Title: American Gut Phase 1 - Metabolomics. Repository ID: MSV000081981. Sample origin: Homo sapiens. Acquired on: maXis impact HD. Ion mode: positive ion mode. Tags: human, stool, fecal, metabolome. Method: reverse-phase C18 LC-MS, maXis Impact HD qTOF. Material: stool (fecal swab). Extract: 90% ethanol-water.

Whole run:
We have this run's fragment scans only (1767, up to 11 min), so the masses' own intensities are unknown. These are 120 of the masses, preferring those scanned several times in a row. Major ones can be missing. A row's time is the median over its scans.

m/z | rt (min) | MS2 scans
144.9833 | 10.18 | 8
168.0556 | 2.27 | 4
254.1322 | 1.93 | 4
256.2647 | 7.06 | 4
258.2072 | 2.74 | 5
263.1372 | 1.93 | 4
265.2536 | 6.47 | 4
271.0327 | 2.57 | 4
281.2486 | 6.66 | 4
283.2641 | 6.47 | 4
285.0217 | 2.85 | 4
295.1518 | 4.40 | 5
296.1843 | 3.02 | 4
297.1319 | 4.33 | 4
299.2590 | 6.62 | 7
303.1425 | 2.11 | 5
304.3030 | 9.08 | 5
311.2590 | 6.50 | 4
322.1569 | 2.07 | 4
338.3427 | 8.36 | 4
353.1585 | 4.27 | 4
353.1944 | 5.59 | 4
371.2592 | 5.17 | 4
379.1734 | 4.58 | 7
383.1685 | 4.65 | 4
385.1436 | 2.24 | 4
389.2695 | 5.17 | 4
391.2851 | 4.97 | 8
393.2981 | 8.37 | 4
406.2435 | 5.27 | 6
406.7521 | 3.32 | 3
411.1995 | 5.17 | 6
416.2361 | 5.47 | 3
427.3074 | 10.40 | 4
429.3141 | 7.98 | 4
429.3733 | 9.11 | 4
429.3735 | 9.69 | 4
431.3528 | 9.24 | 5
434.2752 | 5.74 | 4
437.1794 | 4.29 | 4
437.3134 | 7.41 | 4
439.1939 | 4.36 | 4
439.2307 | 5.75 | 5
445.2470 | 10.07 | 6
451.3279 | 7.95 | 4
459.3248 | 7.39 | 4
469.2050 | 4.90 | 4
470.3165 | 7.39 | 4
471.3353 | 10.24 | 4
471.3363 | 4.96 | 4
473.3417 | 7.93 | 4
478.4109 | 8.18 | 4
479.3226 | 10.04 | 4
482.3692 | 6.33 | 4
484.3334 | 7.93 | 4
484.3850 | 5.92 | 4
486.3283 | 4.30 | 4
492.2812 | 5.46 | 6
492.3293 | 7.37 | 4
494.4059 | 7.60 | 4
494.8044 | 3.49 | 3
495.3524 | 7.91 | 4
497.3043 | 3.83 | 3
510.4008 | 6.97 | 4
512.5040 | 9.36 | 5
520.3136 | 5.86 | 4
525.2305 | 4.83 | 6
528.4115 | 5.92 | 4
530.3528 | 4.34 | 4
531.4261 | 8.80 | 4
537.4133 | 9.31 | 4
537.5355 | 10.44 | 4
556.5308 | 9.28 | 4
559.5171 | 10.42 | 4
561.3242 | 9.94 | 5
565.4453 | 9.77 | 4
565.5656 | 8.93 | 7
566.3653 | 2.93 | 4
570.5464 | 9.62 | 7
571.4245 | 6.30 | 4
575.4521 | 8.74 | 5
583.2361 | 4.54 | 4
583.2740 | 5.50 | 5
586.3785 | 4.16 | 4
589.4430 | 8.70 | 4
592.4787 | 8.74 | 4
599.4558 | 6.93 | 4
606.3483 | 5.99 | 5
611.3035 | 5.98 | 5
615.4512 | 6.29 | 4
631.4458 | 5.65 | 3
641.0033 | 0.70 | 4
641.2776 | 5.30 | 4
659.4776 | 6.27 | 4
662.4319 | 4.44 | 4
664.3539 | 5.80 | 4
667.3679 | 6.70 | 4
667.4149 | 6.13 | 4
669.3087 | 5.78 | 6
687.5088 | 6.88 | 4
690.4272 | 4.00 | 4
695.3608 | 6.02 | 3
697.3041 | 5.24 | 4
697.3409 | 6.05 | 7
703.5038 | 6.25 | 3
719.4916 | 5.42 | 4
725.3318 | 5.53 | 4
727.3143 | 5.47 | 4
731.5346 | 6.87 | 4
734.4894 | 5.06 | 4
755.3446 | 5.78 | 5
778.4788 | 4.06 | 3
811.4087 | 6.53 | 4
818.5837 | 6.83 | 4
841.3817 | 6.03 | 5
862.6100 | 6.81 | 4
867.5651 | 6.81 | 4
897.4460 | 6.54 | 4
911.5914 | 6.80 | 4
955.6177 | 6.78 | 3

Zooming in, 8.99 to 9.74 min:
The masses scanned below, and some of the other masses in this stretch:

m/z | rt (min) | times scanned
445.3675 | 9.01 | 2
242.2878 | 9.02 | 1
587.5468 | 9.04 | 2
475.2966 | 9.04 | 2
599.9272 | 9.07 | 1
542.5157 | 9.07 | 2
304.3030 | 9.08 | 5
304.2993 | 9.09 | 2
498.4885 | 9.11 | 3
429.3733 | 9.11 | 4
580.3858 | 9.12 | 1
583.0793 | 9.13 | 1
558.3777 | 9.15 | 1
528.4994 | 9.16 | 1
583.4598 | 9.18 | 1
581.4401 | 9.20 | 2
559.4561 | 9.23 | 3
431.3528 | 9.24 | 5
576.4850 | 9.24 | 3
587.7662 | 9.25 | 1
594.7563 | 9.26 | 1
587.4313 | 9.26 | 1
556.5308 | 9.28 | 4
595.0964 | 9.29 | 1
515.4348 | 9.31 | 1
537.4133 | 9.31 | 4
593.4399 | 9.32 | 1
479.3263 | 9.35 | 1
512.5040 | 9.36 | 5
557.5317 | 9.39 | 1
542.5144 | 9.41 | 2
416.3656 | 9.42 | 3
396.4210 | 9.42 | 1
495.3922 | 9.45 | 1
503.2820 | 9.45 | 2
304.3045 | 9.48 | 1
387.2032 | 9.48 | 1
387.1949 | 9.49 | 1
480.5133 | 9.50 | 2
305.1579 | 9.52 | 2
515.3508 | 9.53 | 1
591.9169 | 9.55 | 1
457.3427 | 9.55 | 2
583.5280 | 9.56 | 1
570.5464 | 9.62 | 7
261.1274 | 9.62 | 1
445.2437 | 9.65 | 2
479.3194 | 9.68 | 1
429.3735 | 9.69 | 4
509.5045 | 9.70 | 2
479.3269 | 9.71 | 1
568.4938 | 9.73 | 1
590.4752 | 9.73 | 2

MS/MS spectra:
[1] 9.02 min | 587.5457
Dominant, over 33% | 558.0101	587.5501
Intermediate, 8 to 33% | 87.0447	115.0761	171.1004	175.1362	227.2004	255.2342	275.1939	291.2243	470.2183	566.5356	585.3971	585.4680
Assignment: Ion formula probably C36H72N2NaO2+. Another ion of the same compound would help confirm this.

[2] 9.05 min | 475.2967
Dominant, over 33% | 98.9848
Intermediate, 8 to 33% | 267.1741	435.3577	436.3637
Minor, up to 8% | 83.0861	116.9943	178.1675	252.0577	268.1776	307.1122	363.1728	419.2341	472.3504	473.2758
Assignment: Ion formula probably C28H44O4P+. This scan alone may not settle the call.
Assigned peaks: 98.9848 = H4O4P+; 267.1741 = C19H23O+; 363.1728 = C20H28O4P+; 419.2341 = C24H36O4P+

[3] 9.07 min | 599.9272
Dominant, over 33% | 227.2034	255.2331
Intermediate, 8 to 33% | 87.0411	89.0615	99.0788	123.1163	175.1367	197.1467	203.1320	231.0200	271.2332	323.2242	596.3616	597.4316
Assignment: Low-mass fragments fit 123.1163 C9H15+.

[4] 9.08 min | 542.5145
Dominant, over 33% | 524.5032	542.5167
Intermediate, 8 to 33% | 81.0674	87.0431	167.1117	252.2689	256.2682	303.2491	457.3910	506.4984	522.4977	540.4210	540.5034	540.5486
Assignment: Composition C33H68NO4+; not identified further.

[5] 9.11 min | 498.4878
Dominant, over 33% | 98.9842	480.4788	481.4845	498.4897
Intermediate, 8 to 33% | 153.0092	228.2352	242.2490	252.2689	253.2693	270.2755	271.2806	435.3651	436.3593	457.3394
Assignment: Composition C31H64NO3+; not identified further. This scan alone may not settle the call.

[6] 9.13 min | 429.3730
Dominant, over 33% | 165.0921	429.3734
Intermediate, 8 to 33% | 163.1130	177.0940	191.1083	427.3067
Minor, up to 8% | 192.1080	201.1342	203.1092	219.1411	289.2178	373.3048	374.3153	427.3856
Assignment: Composition C29H49O2+; not identified further.

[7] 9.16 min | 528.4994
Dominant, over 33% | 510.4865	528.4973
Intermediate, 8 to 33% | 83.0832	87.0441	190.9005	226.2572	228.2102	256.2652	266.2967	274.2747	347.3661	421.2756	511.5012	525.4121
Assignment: Ion C32H66NO4+, likely [M+H]+ of C32H65NO4; structure open.
Assigned peaks: 87.0441 = C4H7O2+; 274.2747 = C16H36NO2+; 510.4865 = C32H64NO3+; 528.4973 = C32H66NO4+ precursor

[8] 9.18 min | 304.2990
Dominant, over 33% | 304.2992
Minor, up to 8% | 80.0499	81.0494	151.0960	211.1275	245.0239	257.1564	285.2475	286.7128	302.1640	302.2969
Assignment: Ion formula probably C21H38N+.

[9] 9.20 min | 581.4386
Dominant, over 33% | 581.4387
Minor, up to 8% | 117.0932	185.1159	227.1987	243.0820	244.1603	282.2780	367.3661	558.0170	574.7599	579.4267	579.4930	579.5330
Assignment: Ion formula probably C32H62NaO7+. Another ion of the same compound would help confirm this.

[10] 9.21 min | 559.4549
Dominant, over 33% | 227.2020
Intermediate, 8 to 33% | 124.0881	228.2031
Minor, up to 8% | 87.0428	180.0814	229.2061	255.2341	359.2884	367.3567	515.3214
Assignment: Composition C32H63O7+; not identified further. This scan alone may not settle the call.

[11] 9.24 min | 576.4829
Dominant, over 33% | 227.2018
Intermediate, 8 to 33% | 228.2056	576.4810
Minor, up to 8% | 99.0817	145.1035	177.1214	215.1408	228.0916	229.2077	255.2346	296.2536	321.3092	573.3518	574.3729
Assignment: Ion formula probably C32H66NO7+. Another ion of the same compound would help confirm this.

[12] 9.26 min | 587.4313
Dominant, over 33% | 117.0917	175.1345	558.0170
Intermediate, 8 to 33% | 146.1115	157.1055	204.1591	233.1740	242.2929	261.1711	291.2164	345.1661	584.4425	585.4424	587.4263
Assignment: Low-mass fragments fit 117.0917 C6H13O2+.

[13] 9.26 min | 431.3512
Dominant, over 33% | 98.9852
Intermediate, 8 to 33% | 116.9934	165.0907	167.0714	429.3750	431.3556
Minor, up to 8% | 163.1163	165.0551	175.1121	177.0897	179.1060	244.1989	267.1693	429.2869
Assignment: Ion formula probably C28H47O3+. This scan alone may not settle the call. Much of the strong signal is not assigned to this ion.

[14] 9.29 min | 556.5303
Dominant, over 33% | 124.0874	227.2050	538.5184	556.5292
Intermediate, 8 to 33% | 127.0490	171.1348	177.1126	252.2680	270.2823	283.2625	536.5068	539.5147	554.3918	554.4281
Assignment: Composition C34H70NO4+; not identified further.

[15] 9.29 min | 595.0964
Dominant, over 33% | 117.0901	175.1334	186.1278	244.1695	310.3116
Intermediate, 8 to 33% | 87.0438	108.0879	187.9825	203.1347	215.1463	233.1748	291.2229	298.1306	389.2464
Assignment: Low-mass fragments fit 87.0438 C4H7O2+.

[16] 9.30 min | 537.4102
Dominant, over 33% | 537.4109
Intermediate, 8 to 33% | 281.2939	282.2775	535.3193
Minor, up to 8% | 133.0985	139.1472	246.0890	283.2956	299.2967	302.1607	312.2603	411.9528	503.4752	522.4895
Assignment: Ion formula probably C30H58NaO6+. Another ion of the same compound would help confirm this.

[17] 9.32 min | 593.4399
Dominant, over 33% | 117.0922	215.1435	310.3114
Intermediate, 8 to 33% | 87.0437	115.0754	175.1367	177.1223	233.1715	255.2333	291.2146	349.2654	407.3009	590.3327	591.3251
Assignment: Ion formula probably C30H61N2O9+. This scan alone may not settle the call.

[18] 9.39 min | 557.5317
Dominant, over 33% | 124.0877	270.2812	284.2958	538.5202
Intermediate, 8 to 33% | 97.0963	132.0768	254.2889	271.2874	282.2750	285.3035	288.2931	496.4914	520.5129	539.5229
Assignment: Ion formula probably C34H70NO4+. What was isolated is the M+1 isotope of that ion.

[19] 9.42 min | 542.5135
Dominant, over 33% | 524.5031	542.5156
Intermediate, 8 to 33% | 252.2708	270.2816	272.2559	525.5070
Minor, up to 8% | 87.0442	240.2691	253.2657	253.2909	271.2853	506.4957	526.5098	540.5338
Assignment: Ion C33H68NO4+, likely [M+H]+ of C33H67NO4; structure open. This scan alone may not settle the call.
Assigned peaks: 87.0442 = C4H7O2+; 240.2691 = C16H34N+; 524.5031 = C33H66NO3+; 542.5156 = C33H68NO4+ precursor

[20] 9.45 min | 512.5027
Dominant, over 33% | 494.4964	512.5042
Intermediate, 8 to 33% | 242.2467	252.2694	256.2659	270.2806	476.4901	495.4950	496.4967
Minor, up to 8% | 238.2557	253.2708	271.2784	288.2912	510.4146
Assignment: Composition C32H66NO3+; not identified further. This scan alone may not settle the call.

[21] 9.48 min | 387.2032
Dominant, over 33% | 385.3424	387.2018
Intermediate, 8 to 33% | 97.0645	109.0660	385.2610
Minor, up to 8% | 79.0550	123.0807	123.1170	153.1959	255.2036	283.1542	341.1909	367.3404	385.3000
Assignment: Low-mass fragments fit 123.1170 C9H15+, 123.0807 C8H11O+, 79.0550 C6H7+.

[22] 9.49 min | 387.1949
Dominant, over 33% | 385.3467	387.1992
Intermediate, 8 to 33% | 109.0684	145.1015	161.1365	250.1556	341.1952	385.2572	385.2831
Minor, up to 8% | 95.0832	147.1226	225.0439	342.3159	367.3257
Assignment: Low-mass fragments fit 145.1015 C11H13+.

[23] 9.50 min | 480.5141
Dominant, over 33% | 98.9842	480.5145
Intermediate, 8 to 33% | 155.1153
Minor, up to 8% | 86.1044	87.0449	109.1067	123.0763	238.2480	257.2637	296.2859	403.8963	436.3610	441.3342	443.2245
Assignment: Ion formula probably C32H66NO+. This scan alone may not settle the call.

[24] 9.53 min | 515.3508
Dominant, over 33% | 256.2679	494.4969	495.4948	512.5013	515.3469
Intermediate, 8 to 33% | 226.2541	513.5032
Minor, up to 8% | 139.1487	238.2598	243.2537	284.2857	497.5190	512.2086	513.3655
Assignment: Low-mass fragments fit 139.1487 C10H19+.

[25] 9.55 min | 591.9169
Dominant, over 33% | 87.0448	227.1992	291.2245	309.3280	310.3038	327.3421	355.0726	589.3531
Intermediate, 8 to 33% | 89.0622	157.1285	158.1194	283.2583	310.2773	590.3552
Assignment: Low-mass fragments fit 87.0448 C4H7O2+.

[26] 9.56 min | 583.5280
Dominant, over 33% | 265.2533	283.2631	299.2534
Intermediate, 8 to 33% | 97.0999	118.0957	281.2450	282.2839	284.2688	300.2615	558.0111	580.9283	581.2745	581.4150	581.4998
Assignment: Ion formula probably C36H71O5+. Much of the strong signal is not assigned to this ion.

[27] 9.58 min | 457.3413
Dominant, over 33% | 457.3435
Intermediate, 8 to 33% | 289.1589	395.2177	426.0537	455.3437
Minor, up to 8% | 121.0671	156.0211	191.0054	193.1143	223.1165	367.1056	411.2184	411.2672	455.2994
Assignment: Ion formula probably C28H45N2O3+. This scan alone may not settle the call.

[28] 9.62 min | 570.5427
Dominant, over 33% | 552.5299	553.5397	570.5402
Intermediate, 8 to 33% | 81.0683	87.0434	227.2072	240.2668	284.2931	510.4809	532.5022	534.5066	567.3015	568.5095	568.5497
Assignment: Losses from the precursor: H2O to 552.5299. Low-mass fragments fit 87.0434 C4H7O2+.

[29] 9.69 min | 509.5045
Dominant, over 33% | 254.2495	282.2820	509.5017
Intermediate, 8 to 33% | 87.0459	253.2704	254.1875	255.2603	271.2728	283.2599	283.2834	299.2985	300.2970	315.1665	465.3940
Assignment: Ion formula probably C32H65N2O2+. This scan alone may not settle the call.

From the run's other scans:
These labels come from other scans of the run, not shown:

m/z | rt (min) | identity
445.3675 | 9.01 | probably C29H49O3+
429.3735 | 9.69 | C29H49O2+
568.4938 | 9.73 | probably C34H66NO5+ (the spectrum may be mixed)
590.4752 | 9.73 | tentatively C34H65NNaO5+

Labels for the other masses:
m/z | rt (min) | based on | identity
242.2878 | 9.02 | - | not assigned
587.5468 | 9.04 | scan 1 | tentatively C36H72N2NaO2+
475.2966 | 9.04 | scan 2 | tentatively C28H44O4P+
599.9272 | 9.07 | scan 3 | not assigned
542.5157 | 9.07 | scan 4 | probably C33H68NO4+
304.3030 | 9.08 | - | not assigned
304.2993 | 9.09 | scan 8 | tentatively C21H38N+
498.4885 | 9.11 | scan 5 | probably C31H64NO3+
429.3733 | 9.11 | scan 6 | probably C29H49O2+
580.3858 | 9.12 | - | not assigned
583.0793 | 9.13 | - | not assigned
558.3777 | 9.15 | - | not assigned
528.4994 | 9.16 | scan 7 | probably C32H65NO4 [M+H]+
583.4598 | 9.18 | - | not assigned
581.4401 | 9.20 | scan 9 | tentatively C32H62NaO7+
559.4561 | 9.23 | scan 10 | probably C32H63O7+
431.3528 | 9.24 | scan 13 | tentatively C28H47O3+ (the spectrum may be mixed)
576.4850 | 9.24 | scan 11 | tentatively C32H66NO7+
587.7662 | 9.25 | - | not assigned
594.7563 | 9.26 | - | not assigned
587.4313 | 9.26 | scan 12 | not assigned
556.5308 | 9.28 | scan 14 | probably C34H70NO4+
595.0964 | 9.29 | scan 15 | not assigned
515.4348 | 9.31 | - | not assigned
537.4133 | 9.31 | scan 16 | tentatively C30H58NaO6+
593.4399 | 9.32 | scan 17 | tentatively C30H61N2O9+
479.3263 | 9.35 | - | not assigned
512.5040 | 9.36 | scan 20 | probably C32H66NO3+
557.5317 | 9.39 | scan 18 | perhaps an isotope peak of C34H70NO4+
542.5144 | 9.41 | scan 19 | probably C33H67NO4 [M+H]+
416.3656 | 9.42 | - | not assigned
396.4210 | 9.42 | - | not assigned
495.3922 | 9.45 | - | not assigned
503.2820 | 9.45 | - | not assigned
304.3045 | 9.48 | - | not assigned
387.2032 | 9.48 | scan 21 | not assigned
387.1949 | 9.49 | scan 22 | not assigned
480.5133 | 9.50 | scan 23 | tentatively C32H66NO+
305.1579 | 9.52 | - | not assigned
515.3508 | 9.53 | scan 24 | not assigned
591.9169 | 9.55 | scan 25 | not assigned
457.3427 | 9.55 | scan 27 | tentatively C28H45N2O3+
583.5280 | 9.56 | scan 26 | tentatively C36H71O5+ (the spectrum may be mixed)
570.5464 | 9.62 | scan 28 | not assigned
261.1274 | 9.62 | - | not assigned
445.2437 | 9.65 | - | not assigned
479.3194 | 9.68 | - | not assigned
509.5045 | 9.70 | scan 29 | tentatively C32H65N2O2+
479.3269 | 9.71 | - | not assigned